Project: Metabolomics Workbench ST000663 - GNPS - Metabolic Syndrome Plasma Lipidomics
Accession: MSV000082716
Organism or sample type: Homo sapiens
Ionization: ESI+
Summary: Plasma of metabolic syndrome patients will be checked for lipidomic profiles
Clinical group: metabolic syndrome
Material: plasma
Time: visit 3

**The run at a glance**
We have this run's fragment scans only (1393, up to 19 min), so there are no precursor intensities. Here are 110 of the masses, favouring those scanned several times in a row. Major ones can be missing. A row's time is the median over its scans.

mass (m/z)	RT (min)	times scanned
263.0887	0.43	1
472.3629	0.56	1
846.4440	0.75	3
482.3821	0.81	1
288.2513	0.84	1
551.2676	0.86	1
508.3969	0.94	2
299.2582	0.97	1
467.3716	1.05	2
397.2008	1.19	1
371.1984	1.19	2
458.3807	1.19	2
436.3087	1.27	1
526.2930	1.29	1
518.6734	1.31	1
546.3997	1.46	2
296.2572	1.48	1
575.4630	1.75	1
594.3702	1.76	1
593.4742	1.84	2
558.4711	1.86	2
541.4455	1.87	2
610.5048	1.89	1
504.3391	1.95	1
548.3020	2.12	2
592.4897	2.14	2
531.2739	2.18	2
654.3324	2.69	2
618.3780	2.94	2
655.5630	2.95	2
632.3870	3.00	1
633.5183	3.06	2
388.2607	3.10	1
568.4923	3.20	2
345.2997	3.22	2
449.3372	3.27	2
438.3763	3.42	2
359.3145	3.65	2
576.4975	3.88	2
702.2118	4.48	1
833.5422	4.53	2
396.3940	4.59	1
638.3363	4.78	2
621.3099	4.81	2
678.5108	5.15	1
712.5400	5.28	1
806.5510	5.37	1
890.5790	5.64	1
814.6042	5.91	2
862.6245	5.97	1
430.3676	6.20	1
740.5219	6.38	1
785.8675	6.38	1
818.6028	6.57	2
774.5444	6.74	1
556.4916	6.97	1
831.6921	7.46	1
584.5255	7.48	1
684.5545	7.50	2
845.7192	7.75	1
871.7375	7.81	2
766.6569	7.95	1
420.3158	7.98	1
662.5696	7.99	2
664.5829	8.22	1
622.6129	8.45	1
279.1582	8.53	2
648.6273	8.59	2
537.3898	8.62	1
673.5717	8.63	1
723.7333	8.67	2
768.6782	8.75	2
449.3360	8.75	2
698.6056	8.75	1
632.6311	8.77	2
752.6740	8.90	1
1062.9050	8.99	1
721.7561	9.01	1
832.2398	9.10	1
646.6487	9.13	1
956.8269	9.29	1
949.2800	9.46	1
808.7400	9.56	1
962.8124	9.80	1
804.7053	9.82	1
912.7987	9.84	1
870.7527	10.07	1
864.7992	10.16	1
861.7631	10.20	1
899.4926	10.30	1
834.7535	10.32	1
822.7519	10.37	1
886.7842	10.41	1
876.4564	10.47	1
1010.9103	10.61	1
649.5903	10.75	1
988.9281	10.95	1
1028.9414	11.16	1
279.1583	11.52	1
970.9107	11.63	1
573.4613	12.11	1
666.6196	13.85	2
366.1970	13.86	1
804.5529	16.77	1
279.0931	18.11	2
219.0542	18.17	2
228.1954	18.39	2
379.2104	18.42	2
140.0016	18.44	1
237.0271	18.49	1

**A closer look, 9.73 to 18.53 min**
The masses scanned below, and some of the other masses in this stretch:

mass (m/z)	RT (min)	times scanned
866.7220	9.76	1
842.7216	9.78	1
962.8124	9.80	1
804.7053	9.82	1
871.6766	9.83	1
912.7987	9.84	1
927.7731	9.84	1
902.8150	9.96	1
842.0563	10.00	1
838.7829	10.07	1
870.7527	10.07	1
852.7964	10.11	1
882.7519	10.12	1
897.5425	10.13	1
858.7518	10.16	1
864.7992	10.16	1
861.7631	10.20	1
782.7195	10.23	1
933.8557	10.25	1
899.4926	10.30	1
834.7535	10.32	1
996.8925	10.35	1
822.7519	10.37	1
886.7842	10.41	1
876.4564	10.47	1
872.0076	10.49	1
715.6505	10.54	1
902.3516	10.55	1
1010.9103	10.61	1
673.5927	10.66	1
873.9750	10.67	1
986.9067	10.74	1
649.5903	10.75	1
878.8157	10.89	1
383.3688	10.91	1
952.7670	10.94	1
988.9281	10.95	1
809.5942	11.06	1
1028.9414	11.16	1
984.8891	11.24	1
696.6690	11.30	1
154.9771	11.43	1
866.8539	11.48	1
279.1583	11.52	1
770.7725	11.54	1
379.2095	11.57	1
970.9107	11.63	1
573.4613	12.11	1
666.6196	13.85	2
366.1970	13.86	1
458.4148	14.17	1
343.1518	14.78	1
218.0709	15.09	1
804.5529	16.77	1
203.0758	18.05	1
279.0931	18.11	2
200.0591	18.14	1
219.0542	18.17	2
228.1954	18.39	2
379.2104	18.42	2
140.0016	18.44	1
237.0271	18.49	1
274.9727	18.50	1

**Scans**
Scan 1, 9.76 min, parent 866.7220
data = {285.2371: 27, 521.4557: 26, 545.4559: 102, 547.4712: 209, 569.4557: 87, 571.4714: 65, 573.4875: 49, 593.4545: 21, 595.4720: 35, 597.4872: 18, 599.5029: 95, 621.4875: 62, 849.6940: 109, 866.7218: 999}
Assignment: Lipid: TG 52:7 (C55H92O6, [M+NH4]+).
Peak assignments:
  521.4557 C33H61O4+
  545.4559 C35H61O4+
  547.4712 C35H63O4+
  569.4557 C37H61O4+
  571.4714 C37H63O4+
  573.4875 C37H65O4+
  593.4545 C39H61O4+
  595.4720 C39H63O4+
  597.4872 C39H65O4+
  599.5029 C39H67O4+
  621.4875 C41H65O4+
  849.6940 C55H93O6+ (NH3 lost)
  866.7218 C55H96NO6+ (precursor)

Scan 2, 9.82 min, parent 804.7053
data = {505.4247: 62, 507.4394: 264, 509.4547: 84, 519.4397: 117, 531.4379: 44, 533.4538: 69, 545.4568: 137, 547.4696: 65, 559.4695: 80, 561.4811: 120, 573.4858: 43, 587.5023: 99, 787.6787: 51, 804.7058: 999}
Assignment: Lipid: TG 47:3 (C50H90O6, [M+NH4]+).
Peak assignments:
  505.4247 C32H57O4+
  507.4394 C32H59O4+
  509.4547 C32H61O4+
  519.4397 C33H59O4+
  531.4379 C34H59O4+
  533.4538 C34H61O4+
  545.4568 C35H61O4+
  547.4696 C35H63O4+
  559.4695 C36H63O4+
  573.4858 C37H65O4+
  587.5023 C38H67O4+
  787.6787 C50H91O6+ (NH3 lost)
  804.7058 C50H94NO6+ (precursor)

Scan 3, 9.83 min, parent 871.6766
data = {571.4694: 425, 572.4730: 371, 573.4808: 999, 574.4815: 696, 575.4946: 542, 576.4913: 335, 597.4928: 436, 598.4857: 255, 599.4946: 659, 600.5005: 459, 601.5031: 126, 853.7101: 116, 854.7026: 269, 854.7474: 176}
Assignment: Comes out with scan 1, and the two masses fit one molecule, C55H92O6, as [M+NH4]+ there and [M+Na]+ here. So this ion is probably C55H92NaO6+.

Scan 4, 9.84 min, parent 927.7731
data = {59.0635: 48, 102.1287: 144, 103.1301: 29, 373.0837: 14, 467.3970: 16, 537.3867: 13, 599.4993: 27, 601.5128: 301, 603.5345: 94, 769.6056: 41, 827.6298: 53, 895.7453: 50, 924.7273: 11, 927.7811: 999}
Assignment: Precursor loses CH4O to 895.7453. Fragments with one fitting formula: 102.1287 C6H16N+.

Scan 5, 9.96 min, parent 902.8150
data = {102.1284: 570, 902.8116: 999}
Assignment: Ion formula C57H108NO6+; adduct and structure open. (p = 0.99)

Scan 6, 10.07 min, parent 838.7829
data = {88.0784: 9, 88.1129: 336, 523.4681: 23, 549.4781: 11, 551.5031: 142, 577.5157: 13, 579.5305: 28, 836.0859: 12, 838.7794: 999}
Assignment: Ion formula C52H104NO6+; adduct and structure open. (p = 0.99). Likely class: Glycerolipids.
Peak assignments:
  551.5031 C35H67O4+
  838.7794 C52H104NO6+ (precursor)

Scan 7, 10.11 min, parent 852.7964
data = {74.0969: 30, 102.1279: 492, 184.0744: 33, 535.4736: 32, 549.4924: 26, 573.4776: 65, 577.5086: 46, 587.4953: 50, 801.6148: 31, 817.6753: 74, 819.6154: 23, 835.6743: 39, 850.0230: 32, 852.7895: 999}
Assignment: Fragments with one fitting formula: 102.1279 C6H16N+, 74.0969 C4H12N+.

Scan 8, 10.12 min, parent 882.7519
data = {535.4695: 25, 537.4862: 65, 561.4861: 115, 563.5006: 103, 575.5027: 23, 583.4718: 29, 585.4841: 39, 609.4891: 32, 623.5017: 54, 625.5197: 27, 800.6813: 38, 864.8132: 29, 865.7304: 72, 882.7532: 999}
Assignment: Ion formula C56H100NO6+; adduct and structure open. (p = 0.97). Likely class: Glycerolipids.
Peak assignments:
  535.4695 C34H63O4+
  537.4862 C34H65O4+
  561.4861 C36H65O4+
  563.5006 C36H67O4+
  575.5027 C37H67O4+
  583.4718 C38H63O4+
  585.4841 C38H65O4+
  609.4891 C40H65O4+
  623.5017 C41H67O4+
  625.5197 C41H69O4+
  800.6813 C50H90NO6+ (C6H10 lost)
  865.7304 C56H97O6+ (NH3 lost)
  882.7532 C56H100NO6+ (precursor)

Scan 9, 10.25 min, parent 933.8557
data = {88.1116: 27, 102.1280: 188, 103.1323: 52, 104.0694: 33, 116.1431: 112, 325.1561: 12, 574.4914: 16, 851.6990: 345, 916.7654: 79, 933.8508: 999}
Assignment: Fragments with one fitting formula: 116.1431 C7H18N+, 104.0694 C4H10NO2+, 102.1280 C6H16N+, 88.1116 C5H14N+.

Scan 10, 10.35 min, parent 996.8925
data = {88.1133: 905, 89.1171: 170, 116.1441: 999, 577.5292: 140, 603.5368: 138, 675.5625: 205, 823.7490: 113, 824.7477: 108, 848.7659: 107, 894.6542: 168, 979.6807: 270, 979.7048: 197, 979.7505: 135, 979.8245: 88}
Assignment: Ion formula C64H118NO6+; adduct and structure open. (p = 0.93). Likely class: Glycerolipids.
Peak assignments:
  603.5368 C39H71O4+
  823.7490 C55H99O4+ (C9H19NO2 lost)
  824.7477 C54H98NO4+ (C10H20O2 lost)
  848.7659 C53H102NO6+ (C11H16 lost)

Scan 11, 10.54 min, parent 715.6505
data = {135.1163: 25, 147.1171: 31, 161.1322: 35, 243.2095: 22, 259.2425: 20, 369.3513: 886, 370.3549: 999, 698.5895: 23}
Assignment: Ranked ion formulas (unconfirmed): C42H87N2O6+ 0.12.

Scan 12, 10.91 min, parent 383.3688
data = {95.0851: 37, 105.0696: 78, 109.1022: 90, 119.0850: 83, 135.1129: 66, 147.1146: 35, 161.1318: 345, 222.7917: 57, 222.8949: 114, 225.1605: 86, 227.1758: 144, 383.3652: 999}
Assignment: Best ion formula, uncertain: C28H47+. A better scan would help confirm this. (p = 0.70).
Peak assignments:
  95.0851 C7H11+
  105.0696 C8H9+
  109.1022 C8H13+
  119.0850 C9H11+
  161.1318 C12H17+
  383.3652 C28H47+ (precursor)

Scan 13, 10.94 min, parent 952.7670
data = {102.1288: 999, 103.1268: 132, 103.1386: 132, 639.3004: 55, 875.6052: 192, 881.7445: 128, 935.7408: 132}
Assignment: Precursor loses NH3 to 935.7408. Fragments with one fitting formula: 102.1288 C6H16N+.

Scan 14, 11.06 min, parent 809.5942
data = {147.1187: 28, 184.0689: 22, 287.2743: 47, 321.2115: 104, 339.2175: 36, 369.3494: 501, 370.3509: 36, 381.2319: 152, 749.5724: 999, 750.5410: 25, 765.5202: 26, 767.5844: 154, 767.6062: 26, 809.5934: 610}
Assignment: Precursor loses C2H2O to 767.5844, C2H4O2 to 749.5724.

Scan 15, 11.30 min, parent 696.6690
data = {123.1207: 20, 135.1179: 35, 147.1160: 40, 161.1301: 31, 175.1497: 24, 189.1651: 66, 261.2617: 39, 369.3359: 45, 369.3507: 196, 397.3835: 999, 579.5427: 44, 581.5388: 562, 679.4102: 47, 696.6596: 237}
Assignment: A weak lead: CE 20:1, C47H82O2, [M+NH4]+. A better scan would help confirm this. (p = 0.82).
Peak assignments:
  147.1160 C11H15+
  189.1651 C14H21+
  369.3507 C27H45+
  397.3835 C29H49+
  696.6596 C47H86NO2+ (precursor)

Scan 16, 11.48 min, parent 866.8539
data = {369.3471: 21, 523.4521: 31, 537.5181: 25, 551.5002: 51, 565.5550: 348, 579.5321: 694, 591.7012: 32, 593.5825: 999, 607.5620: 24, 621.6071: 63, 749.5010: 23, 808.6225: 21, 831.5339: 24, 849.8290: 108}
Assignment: Best ion formula, uncertain: C55H112NO5+.
Peak assignments:
  565.5550 C37H73O3+
  593.5825 C39H77O3+
  849.8290 C55H109O5+ (NH3 lost)

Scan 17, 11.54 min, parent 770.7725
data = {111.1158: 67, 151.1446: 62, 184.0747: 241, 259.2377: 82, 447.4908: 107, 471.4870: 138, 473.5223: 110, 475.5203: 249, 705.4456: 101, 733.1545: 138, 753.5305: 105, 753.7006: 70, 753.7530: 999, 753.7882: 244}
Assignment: Best ion formula, uncertain: C52H100NO2+.

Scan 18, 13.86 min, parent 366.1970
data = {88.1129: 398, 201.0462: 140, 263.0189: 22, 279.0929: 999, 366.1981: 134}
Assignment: Ranked ion formulas (unconfirmed): C25H24N3+ 0.17. Fragments with one fitting formula: 88.1129 C5H14N+.

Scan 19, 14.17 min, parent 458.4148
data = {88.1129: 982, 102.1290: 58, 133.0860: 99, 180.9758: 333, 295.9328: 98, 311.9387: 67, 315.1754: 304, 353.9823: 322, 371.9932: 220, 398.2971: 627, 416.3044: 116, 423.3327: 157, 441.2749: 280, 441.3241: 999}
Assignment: Fragments with one fitting formula: 102.1290 C6H16N+, 88.1129 C5H14N+.

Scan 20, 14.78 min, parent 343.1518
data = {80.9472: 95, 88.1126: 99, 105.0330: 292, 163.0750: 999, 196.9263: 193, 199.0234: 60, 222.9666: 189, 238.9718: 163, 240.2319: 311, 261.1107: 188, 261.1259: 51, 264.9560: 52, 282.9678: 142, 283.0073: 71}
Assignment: Tentatively Di(propylene glycol) dibenzoate, CC(COCC(C)OC(=O)c1ccccc1)OC(=O)c1ccccc1 (C20H22O5, [M+H]+). (p = 0.56).
Peak assignments:
  105.0330 C7H5O+
  163.0750 C10H11O2+ (C10H12O3 lost)
  261.1107 C15H17O4+ (C5H6O lost)
  261.1259 C19H17O+
Possible structures for C20H22O5 [M+H]+ (probability):
  Di(propylene glycol) dibenzoate, CC(COCC(C)OC(=O)c1ccccc1)OC(=O)c1ccccc1 (56%)
  2-(2-benzoyloxypropoxy)propyl benzoate, CC(COC(=O)c1ccccc1)OCC(C)OC(=O)c1ccccc1 (7%)
  3-(3-benzoyloxypropoxy)propyl benzoate, O=C(OCCCOCCCOC(=O)c1ccccc1)c1ccccc1 (5%)
  not listed (32%)

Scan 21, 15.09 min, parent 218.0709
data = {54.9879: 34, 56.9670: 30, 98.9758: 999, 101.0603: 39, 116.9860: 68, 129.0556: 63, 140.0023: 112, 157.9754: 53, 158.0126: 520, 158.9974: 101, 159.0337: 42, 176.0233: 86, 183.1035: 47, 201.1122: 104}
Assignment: Probably not a sample metabolite as such: calcium adduct ion, CaC7H16NO4+. (p = 0.62)

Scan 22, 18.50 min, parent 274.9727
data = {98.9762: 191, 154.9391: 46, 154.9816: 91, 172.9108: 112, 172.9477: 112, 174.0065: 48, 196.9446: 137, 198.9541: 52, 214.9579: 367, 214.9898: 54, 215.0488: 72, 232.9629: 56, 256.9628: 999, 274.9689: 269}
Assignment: Likely inorganic or metal-containing ion. (p = 0.80)

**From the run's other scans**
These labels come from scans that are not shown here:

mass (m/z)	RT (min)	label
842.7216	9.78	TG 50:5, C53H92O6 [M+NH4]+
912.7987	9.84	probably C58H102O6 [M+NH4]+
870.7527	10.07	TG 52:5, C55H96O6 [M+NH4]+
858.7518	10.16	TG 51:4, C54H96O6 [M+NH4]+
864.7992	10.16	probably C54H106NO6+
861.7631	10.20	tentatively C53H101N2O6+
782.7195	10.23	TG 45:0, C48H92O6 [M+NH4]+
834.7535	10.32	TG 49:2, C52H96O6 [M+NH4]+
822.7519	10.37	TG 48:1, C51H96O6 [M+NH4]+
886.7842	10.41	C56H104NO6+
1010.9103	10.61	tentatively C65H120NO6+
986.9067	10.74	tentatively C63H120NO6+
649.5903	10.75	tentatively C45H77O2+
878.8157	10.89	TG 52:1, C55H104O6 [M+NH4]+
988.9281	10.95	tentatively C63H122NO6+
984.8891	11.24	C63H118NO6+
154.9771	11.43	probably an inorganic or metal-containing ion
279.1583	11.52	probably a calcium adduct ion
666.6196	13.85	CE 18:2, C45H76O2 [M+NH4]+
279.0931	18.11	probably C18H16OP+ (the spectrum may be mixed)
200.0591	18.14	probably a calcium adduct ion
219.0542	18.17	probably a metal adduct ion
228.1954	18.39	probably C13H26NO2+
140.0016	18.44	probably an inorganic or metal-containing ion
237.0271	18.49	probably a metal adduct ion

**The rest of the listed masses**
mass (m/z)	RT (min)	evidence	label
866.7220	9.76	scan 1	TG 52:7, C55H92O6 [M+NH4]+
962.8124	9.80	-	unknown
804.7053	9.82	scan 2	TG 47:3, C50H90O6 [M+NH4]+
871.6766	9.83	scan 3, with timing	probably [M+Na]+ of the molecule that gives 866.7220 (TG 52:7)
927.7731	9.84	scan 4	unknown
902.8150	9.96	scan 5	C57H108NO6+
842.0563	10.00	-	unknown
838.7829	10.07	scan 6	C52H104NO6+
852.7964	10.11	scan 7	unknown
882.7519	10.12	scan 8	C56H100NO6+
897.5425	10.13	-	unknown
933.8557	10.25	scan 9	unknown
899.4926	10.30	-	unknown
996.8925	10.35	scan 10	C64H118NO6+
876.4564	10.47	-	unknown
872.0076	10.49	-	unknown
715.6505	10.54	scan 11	unknown
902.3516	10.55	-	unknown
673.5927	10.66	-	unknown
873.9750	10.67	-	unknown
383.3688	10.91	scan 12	tentatively C28H47+
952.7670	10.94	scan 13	unknown
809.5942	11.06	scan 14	unknown
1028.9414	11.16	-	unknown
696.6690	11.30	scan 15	tentatively CE 20:1, C47H82O2 [M+NH4]+
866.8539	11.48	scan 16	tentatively C55H112NO5+
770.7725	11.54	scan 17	tentatively C52H100NO2+
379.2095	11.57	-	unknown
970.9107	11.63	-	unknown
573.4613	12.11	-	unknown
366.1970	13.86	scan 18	unknown
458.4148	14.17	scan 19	unknown
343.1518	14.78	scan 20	tentatively Di(propylene glycol) dibenzoate, C20H22O5 [M+H]+, usually a lab contaminant
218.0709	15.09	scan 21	probably a calcium adduct ion
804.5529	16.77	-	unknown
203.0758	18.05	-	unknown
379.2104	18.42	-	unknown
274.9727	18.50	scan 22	probably an inorganic or metal-containing ion

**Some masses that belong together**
- At 9.76 min, 2 masses probably come from one molecule, TG 52:7 (C55H92O6): 866.7220 [M+NH4]+ and 871.6766 [M+Na]+.